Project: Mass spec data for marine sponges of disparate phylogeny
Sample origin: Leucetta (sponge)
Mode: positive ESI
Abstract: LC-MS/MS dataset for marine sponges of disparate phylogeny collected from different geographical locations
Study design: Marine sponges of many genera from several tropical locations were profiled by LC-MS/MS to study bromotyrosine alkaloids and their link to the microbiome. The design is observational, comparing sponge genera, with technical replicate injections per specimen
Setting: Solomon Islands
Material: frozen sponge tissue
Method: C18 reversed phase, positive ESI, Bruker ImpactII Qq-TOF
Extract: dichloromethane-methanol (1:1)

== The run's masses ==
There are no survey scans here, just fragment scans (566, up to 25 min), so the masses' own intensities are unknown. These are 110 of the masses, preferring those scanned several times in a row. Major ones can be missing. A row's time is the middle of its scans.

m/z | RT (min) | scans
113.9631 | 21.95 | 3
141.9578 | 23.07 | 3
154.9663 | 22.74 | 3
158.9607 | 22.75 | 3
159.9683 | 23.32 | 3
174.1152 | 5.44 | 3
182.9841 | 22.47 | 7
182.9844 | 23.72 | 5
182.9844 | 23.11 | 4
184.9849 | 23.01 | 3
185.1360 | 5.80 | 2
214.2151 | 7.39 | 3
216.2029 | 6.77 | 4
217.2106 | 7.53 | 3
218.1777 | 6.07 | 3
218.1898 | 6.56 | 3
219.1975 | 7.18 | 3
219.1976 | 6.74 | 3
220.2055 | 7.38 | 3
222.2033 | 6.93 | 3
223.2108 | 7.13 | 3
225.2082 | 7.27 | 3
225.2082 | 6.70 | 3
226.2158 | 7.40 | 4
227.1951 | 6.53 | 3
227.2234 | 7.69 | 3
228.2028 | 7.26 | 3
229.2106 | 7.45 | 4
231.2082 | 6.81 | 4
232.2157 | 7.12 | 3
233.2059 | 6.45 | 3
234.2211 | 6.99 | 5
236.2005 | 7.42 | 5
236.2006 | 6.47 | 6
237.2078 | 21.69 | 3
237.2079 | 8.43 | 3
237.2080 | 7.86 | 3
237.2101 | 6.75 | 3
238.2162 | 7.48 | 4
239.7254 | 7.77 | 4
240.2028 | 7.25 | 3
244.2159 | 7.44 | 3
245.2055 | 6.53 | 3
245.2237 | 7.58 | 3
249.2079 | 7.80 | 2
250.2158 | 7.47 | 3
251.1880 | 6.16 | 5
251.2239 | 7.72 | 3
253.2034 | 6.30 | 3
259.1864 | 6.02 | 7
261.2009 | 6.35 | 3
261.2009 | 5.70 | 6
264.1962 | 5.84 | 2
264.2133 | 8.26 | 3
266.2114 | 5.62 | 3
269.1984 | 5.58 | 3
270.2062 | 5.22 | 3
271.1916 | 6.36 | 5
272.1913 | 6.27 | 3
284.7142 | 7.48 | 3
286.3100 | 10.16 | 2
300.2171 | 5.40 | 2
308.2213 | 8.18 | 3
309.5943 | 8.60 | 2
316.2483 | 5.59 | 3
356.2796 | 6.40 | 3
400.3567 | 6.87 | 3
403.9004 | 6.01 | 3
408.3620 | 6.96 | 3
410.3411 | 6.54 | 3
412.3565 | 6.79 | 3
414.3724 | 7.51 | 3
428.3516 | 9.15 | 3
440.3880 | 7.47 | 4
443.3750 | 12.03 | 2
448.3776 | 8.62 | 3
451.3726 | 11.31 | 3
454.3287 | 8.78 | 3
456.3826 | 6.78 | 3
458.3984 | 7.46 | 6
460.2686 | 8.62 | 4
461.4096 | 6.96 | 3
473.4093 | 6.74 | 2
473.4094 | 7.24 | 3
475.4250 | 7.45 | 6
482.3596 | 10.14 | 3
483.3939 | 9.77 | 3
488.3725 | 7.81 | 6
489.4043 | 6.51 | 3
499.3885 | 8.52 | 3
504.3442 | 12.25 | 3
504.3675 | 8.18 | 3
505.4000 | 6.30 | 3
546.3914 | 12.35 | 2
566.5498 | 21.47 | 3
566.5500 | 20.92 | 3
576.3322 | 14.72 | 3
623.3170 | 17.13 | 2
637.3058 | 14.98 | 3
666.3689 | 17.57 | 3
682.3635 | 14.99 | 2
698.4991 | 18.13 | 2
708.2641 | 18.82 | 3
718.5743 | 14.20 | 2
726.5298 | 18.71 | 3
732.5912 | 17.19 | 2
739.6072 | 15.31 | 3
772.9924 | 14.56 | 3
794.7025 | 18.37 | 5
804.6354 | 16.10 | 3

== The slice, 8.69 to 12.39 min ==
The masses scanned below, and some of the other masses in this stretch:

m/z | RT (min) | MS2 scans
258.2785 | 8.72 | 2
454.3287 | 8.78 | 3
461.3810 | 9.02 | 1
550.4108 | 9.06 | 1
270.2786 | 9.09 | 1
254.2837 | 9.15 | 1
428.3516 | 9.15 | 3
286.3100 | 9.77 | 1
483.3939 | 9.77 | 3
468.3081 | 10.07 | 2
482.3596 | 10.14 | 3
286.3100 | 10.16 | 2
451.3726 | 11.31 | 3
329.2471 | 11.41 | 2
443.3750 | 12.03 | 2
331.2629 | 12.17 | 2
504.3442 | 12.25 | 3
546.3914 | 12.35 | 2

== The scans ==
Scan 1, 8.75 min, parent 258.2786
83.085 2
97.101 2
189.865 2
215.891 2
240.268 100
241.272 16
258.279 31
C16H36NO+; most likely C16H35NO as [M+H]+. No structure assigned. (p = 0.96).
Peaks:
  m/z 240.268 C16H34N+
  m/z 258.279 C16H36NO+ precursor
Candidates for C16H35NO [M+H]+, with the chance of each:
  0.22 1-aminohexadecan-2-ol, CCCCCCCCCCCCCCC(O)CN
  0.03 CCCCCCCCCCCCC(O)CCCN (in silico)
  0.75 other

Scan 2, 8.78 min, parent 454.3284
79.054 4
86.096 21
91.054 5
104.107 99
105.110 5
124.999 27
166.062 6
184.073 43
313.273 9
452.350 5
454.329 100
Likely the lipid LPC O-14:0 (C22H48NO6P, [M+H]+). (p = 0.79).
Peaks:
  m/z 86.096 C5H12N+
  m/z 91.054 C7H7+
  m/z 104.107 C5H14NO+
  m/z 124.999 C2H6O4P+
  m/z 166.062 C5H13NO3P+
  m/z 184.073 C5H15NO4P+
  m/z 313.273 C19H37O3+
  m/z 454.329 C22H49NO6P+ precursor

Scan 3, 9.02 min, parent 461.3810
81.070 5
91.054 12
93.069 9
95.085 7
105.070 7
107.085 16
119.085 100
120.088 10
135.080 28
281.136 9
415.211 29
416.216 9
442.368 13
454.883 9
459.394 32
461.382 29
Low-mass fragments fit 119.085 C9H11+, 107.085 C8H11+, 105.070 C8H9+, 95.085 C7H11+, 91.054 C7H7+, 81.070 C6H9+. Formula: undetermined. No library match.

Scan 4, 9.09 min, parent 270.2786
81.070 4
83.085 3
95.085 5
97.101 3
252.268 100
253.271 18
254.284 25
C17H36NO+; most likely C17H35NO as [M+H]+. No structure assigned. (p = 0.92).
Peaks:
  m/z 95.085 C7H11+
  m/z 252.268 C17H34N+

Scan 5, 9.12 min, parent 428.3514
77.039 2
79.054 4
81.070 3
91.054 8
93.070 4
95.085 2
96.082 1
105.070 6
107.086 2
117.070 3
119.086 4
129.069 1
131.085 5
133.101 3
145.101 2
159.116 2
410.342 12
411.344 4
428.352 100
C28H46NO2+; most likely C28H45NO2 as [M+H]+. No structure assigned. (p = 0.83).
Peaks:
  m/z 77.039 C6H5+
  m/z 79.054 C6H7+
  m/z 81.070 C6H9+
  m/z 91.054 C7H7+
  m/z 93.070 C7H9+
  m/z 95.085 C7H11+
  m/z 96.082 C6H10N+
  m/z 105.070 C8H9+
  m/z 107.086 C8H11+
  m/z 117.070 C9H9+
  m/z 119.086 C9H11+
  m/z 129.069 C10H9+
  m/z 131.085 C10H11+
  m/z 133.101 C10H13+
  m/z 145.101 C11H13+
  m/z 159.116 C12H15+
  m/z 410.342 C28H44NO+
  m/z 428.352 C28H46NO2+ precursor

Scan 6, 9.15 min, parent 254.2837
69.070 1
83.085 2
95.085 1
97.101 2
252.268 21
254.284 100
Ion formula C17H36N+; adduct and structure open.

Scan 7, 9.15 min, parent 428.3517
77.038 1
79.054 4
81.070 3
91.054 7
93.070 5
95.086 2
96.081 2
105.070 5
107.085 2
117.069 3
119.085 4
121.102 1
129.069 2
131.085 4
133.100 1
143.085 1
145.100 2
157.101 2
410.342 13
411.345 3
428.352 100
C28H46NO2+; most likely C28H45NO2 as [M+H]+. No structure assigned. (p = 0.83).
Peaks:
  m/z 77.038 C6H5+
  m/z 79.054 C6H7+
  m/z 81.070 C6H9+
  m/z 91.054 C7H7+
  m/z 93.070 C7H9+
  m/z 95.086 C7H11+
  m/z 96.081 C6H10N+
  m/z 105.070 C8H9+
  m/z 107.085 C8H11+
  m/z 117.069 C9H9+
  m/z 119.085 C9H11+
  m/z 121.102 C9H13+
  m/z 129.069 C10H9+
  m/z 131.085 C10H11+
  m/z 133.100 C10H13+
  m/z 143.085 C11H11+
  m/z 145.100 C11H13+
  m/z 157.101 C12H13+
  m/z 410.342 C28H44NO+
  m/z 428.352 C28H46NO2+ precursor

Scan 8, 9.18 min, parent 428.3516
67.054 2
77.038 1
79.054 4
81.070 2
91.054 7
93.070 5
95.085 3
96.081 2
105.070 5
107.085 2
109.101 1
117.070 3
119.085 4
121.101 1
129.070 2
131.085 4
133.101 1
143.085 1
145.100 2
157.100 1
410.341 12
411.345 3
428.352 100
C28H46NO2+; most likely C28H45NO2 as [M+H]+. No structure assigned. (p = 0.83).
Peaks:
  m/z 67.054 C5H7+
  m/z 77.038 C6H5+
  m/z 79.054 C6H7+
  m/z 81.070 C6H9+
  m/z 91.054 C7H7+
  m/z 93.070 C7H9+
  m/z 95.085 C7H11+
  m/z 96.081 C6H10N+
  m/z 105.070 C8H9+
  m/z 107.085 C8H11+
  m/z 109.101 C8H13+
  m/z 117.070 C9H9+
  m/z 119.085 C9H11+
  m/z 121.101 C9H13+
  m/z 129.070 C10H9+
  m/z 131.085 C10H11+
  m/z 133.101 C10H13+
  m/z 143.085 C11H11+
  m/z 145.100 C11H13+
  m/z 157.100 C12H13+
  m/z 410.341 C28H44NO+
  m/z 428.352 C28H46NO2+ precursor

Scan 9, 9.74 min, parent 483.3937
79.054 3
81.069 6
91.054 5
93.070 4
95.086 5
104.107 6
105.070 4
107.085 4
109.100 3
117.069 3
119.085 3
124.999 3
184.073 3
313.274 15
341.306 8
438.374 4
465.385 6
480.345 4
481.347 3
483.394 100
Mass differences fit H2O to 465.385, CH3NO to 438.374. Candidate ion formulas, none certain: C31H51N2O2+ 0.89. The first would be C31H50N2O2 as [M+H]+. If C31H51N2O2+: assigned ions: 465.385 C31H49N2O+, 438.374 C30H48NO+, 119.085 C9H11+, 117.069 C9H9+, 109.100 C8H13+, 107.085 C8H11+, 105.070 C8H9+, 104.107 C5H14NO+, 95.086 C7H11+, 93.070 C7H9+, 91.054 C7H7+, 81.069 C6H9+, 79.054 C6H7+. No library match.

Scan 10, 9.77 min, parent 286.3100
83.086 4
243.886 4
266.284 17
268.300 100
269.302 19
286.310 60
[M+H]+ of C18H39NO; a weak lead is 1-aminooctadecan-4-ol, CCCCCCCCCCCCCCC(O)CCCN or something close to it. (p = 0.53).
Peaks:
  m/z 268.300 C18H38N+
  m/z 286.310 C18H40NO+ precursor

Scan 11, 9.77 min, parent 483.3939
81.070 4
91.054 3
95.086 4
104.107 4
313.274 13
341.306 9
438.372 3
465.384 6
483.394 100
Ion formula probably C31H51N2O2+. (p = 0.51).
Peaks:
  m/z 81.070 C6H9+
  m/z 91.054 C7H7+
  m/z 95.086 C7H11+
  m/z 104.107 C5H14NO+
  m/z 438.372 C30H48NO+
  m/z 465.384 C31H49N2O+
  m/z 483.394 C31H51N2O2+ precursor

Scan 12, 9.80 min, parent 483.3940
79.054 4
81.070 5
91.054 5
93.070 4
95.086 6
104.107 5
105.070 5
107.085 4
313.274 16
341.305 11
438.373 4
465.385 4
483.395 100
Ion formula probably C31H51N2O2+. (p = 0.51).
Peaks:
  m/z 79.054 C6H7+
  m/z 81.070 C6H9+
  m/z 91.054 C7H7+
  m/z 93.070 C7H9+
  m/z 95.086 C7H11+
  m/z 104.107 C5H14NO+
  m/z 105.070 C8H9+
  m/z 107.085 C8H11+
  m/z 438.373 C30H48NO+
  m/z 465.385 C31H49N2O+
  m/z 483.395 C31H51N2O2+ precursor

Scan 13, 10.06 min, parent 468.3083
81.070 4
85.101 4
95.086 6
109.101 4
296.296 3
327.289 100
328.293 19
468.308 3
lysophosphatidylethanolamine; LPE 17:0; C22H46NO7P; [M+H]+. The spectrum gives chain length, not branching or attachment site.
Peaks:
  m/z 81.070 C6H9+
  m/z 95.086 C7H11+
  m/z 327.289 C20H39O3+
  m/z 468.308 C22H47NO7P+ precursor

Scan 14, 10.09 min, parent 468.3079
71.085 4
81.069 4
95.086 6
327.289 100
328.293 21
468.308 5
lysophosphatidylethanolamine; LPE 17:0; C22H46NO7P; [M+H]+. The spectrum gives chain length, not branching or attachment site.
Peaks:
  m/z 95.086 C7H11+
  m/z 327.289 C20H39O3+
  m/z 468.308 C22H47NO7P+ precursor

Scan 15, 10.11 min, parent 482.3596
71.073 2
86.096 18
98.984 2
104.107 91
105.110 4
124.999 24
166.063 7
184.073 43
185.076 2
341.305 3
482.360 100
LPC O-16:0, C24H52NO6P, [M+H]+ (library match). Branching and the place of the chain on the backbone are not determined.
Peaks:
  m/z 86.096 C5H12N+
  m/z 98.984 H4O4P+
  m/z 104.107 C5H14NO+
  m/z 124.999 C2H6O4P+
  m/z 166.063 C5H13NO3P+
  m/z 184.073 C5H15NO4P+
  m/z 482.360 C24H53NO6P+ precursor

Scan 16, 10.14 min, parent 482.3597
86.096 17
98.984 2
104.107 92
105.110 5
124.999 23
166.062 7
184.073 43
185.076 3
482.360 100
LPC O-16:0, C24H52NO6P, [M+H]+ (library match). (ether lysophosphatidylcholine).
Peaks:
  m/z 86.096 C5H12N+
  m/z 98.984 H4O4P+
  m/z 104.107 C5H14NO+
  m/z 124.999 C2H6O4P+
  m/z 166.062 C5H13NO3P+
  m/z 184.073 C5H15NO4P+
  m/z 482.360 C24H53NO6P+ precursor

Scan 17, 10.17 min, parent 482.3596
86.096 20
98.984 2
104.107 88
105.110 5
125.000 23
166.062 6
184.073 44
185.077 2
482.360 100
C24H52NO6P, seen as [M+H]+: LPC O-16:0. Belongs to ether lysophosphatidylcholine.
Peaks:
  m/z 86.096 C5H12N+
  m/z 98.984 H4O4P+
  m/z 104.107 C5H14NO+
  m/z 125.000 C2H6O4P+
  m/z 166.062 C5H13NO3P+
  m/z 184.073 C5H15NO4P+
  m/z 482.360 C24H53NO6P+ precursor

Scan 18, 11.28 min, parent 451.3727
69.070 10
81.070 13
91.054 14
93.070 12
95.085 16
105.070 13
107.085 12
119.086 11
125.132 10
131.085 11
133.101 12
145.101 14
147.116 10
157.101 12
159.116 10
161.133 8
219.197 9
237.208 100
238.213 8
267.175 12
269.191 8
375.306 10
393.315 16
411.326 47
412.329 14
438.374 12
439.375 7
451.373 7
Low-mass fragments fit 161.133 C12H17+, 159.116 C12H15+, 157.101 C12H13+, 145.101 C11H13+, 133.101 C10H13+, 131.085 C10H11+, 125.132 C9H17+, 119.086 C9H11+, 107.085 C8H11+, 105.070 C8H9+, 95.085 C7H11+, 93.070 C7H9+, 91.054 C7H7+, 81.070 C6H9+, 69.070 C5H9+. Formula: undetermined. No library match.

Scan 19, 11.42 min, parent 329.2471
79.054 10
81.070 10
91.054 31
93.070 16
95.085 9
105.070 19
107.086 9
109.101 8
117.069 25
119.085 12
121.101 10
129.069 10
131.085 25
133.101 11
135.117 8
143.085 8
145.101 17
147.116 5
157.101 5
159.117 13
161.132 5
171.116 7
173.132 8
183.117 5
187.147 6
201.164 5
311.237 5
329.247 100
Lipid FA 22:6 (C22H32O2, [M+H]+), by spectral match. Compound class: fatty acid.
Peaks:
  m/z 79.054 C6H7+
  m/z 81.070 C6H9+
  m/z 91.054 C7H7+
  m/z 93.070 C7H9+
  m/z 95.085 C7H11+
  m/z 105.070 C8H9+
  m/z 107.086 C8H11+
  m/z 109.101 C8H13+
  m/z 117.069 C9H9+
  m/z 119.085 C9H11+
  m/z 121.101 C9H13+
  m/z 129.069 C10H9+
  m/z 131.085 C10H11+
  m/z 133.101 C10H13+
  m/z 135.117 C10H15+
  m/z 143.085 C11H11+
  m/z 145.101 C11H13+
  m/z 147.116 C11H15+
  m/z 157.101 C12H13+
  m/z 159.117 C12H15+
  m/z 161.132 C12H17+
  m/z 171.116 C13H15+
  m/z 173.132 C13H17+
  m/z 183.117 C14H15+
  m/z 187.147 C14H19+
  m/z 201.164 C15H21+
  m/z 311.237 C22H31O+
  m/z 329.247 C22H33O2+ precursor

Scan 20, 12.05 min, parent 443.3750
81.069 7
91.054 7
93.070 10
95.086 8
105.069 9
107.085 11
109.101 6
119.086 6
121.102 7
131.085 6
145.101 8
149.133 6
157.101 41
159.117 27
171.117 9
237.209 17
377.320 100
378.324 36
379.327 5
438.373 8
Low-mass fragments fit 171.117 C13H15+, 159.117 C12H15+, 157.101 C12H13+, 149.133 C11H17+, 145.101 C11H13+, 131.085 C10H11+, 121.102 C9H13+, 119.086 C9H11+, 109.101 C8H13+, 107.085 C8H11+, 95.086 C7H11+, 93.070 C7H9+, 91.054 C7H7+, 81.069 C6H9+. Formula: undetermined. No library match.

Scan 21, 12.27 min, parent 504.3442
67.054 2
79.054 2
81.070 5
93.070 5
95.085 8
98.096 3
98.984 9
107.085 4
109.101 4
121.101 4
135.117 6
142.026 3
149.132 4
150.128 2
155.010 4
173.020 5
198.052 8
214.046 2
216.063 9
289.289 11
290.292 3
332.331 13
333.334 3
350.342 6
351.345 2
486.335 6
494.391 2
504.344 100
A weak lead: LPE O-21:3, C26H50NO6P, [M+H]+. (p = 0.78).
Peaks:
  m/z 67.054 C5H7+
  m/z 79.054 C6H7+
  m/z 81.070 C6H9+
  m/z 93.070 C7H9+
  m/z 95.085 C7H11+
  m/z 98.096 C6H12N+
  m/z 98.984 H4O4P+
  m/z 107.085 C8H11+
  m/z 109.101 C8H13+
  m/z 121.101 C9H13+
  m/z 135.117 C10H15+
  m/z 142.026 C2H9NO4P+
  m/z 149.132 C11H17+
  m/z 150.128 C10H16N+
  m/z 155.010 C3H8O5P+
  m/z 173.020 C3H10O6P+
  m/z 198.052 C5H13NO5P+
  m/z 214.046 C5H13NO6P+
  m/z 216.063 C5H15NO6P+
  m/z 289.289 C21H37+
  m/z 332.331 C23H42N+
  m/z 350.342 C23H44NO+
  m/z 486.335 C26H49NO5P+
  m/z 504.344 C26H51NO6P+ precursor

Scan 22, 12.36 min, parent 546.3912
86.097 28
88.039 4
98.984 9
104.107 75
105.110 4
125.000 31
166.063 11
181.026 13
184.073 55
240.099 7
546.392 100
A weak lead: LPC O-21:3, C29H56NO6P, [M+H]+. (p = 0.54).
Peaks:
  m/z 86.097 C5H12N+
  m/z 88.039 C3H6NO2+
  m/z 98.984 H4O4P+
  m/z 104.107 C5H14NO+
  m/z 125.000 C2H6O4P+
  m/z 166.063 C5H13NO3P+
  m/z 181.026 C5H10O5P+
  m/z 184.073 C5H15NO4P+
  m/z 240.099 C8H19NO5P+
  m/z 546.392 C29H57NO6P+ precursor

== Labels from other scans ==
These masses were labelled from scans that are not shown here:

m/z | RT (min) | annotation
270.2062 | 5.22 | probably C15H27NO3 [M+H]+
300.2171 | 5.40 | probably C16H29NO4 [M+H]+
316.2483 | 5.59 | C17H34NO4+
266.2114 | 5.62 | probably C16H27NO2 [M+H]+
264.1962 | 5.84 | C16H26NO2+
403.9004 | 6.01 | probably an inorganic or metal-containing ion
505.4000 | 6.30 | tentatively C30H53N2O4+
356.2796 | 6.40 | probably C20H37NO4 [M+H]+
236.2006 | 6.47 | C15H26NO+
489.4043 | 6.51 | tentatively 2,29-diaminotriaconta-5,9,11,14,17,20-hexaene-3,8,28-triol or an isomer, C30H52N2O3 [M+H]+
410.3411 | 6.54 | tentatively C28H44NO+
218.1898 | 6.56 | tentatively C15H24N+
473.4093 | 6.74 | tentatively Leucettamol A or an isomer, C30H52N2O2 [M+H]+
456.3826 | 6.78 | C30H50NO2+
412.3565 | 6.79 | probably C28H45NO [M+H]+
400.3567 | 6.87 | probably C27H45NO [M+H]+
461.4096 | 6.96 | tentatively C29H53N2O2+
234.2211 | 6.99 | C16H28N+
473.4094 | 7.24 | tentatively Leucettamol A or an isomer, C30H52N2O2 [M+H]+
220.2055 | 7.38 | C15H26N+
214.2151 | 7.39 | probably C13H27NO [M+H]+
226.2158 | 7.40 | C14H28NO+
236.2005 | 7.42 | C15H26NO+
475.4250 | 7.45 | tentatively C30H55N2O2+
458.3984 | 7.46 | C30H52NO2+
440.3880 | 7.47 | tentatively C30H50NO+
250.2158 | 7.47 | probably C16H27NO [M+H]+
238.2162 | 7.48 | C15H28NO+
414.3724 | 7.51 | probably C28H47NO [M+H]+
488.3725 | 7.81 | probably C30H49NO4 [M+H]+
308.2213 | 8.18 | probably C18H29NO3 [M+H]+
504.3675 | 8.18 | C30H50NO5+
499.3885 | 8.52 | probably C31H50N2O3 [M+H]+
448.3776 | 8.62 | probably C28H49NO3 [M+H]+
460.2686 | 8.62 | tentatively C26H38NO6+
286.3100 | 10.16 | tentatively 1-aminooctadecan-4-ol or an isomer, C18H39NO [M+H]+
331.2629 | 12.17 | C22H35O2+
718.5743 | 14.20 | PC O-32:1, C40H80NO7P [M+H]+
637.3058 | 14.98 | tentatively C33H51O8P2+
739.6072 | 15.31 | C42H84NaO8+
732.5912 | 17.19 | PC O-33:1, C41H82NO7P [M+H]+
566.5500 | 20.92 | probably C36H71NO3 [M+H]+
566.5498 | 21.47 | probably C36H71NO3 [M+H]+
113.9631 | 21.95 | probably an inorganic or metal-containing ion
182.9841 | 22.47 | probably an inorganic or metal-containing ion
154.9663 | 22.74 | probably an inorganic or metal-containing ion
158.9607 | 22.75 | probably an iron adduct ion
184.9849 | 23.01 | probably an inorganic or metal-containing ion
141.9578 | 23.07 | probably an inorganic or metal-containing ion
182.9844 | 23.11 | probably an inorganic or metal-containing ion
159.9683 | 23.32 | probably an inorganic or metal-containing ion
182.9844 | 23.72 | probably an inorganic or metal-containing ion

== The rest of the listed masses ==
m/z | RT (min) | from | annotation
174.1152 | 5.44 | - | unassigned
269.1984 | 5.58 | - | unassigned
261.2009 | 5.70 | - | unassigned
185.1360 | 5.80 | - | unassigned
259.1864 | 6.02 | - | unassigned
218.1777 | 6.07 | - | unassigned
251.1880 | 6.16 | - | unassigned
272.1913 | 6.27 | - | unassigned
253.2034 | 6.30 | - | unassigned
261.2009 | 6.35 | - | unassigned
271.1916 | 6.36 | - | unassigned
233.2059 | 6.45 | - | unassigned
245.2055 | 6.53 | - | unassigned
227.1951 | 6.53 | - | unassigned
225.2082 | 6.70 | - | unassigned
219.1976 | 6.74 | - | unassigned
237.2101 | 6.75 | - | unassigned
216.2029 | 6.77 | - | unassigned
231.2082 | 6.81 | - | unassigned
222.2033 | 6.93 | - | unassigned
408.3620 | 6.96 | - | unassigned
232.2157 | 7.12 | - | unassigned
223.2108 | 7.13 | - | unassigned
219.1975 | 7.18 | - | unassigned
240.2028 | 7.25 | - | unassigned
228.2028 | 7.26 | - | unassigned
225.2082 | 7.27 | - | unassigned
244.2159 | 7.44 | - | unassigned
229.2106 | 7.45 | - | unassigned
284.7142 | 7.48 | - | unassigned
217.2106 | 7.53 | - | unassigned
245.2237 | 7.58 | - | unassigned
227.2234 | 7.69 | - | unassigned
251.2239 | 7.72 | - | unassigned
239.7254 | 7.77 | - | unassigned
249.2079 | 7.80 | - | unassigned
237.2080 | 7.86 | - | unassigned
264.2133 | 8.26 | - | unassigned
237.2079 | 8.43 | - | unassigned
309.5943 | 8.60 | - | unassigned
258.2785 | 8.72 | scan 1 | probably C16H35NO [M+H]+
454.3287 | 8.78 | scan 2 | likely LPC O-14:0, C22H48NO6P [M+H]+
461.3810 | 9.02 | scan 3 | unassigned
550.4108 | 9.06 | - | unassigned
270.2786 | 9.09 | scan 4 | probably C17H35NO [M+H]+
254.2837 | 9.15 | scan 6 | probably C17H36N+
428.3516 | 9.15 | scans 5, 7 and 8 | probably C28H45NO2 [M+H]+
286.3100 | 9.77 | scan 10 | tentatively 1-aminooctadecan-4-ol or an isomer, C18H39NO [M+H]+
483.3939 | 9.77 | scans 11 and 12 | tentatively C31H51N2O2+
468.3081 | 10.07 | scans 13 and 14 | LPE 17:0, C22H46NO7P [M+H]+
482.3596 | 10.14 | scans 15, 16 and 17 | putatively LPC O-16:0, C24H52NO6P [M+H]+
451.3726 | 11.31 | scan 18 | unassigned
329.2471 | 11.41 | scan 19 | putatively FA 22:6, C22H32O2 [M+H]+
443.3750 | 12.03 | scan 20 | unassigned
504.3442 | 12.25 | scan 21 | tentatively LPE O-21:3, C26H50NO6P [M+H]+
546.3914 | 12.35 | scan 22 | tentatively LPC O-21:3, C29H56NO6P [M+H]+
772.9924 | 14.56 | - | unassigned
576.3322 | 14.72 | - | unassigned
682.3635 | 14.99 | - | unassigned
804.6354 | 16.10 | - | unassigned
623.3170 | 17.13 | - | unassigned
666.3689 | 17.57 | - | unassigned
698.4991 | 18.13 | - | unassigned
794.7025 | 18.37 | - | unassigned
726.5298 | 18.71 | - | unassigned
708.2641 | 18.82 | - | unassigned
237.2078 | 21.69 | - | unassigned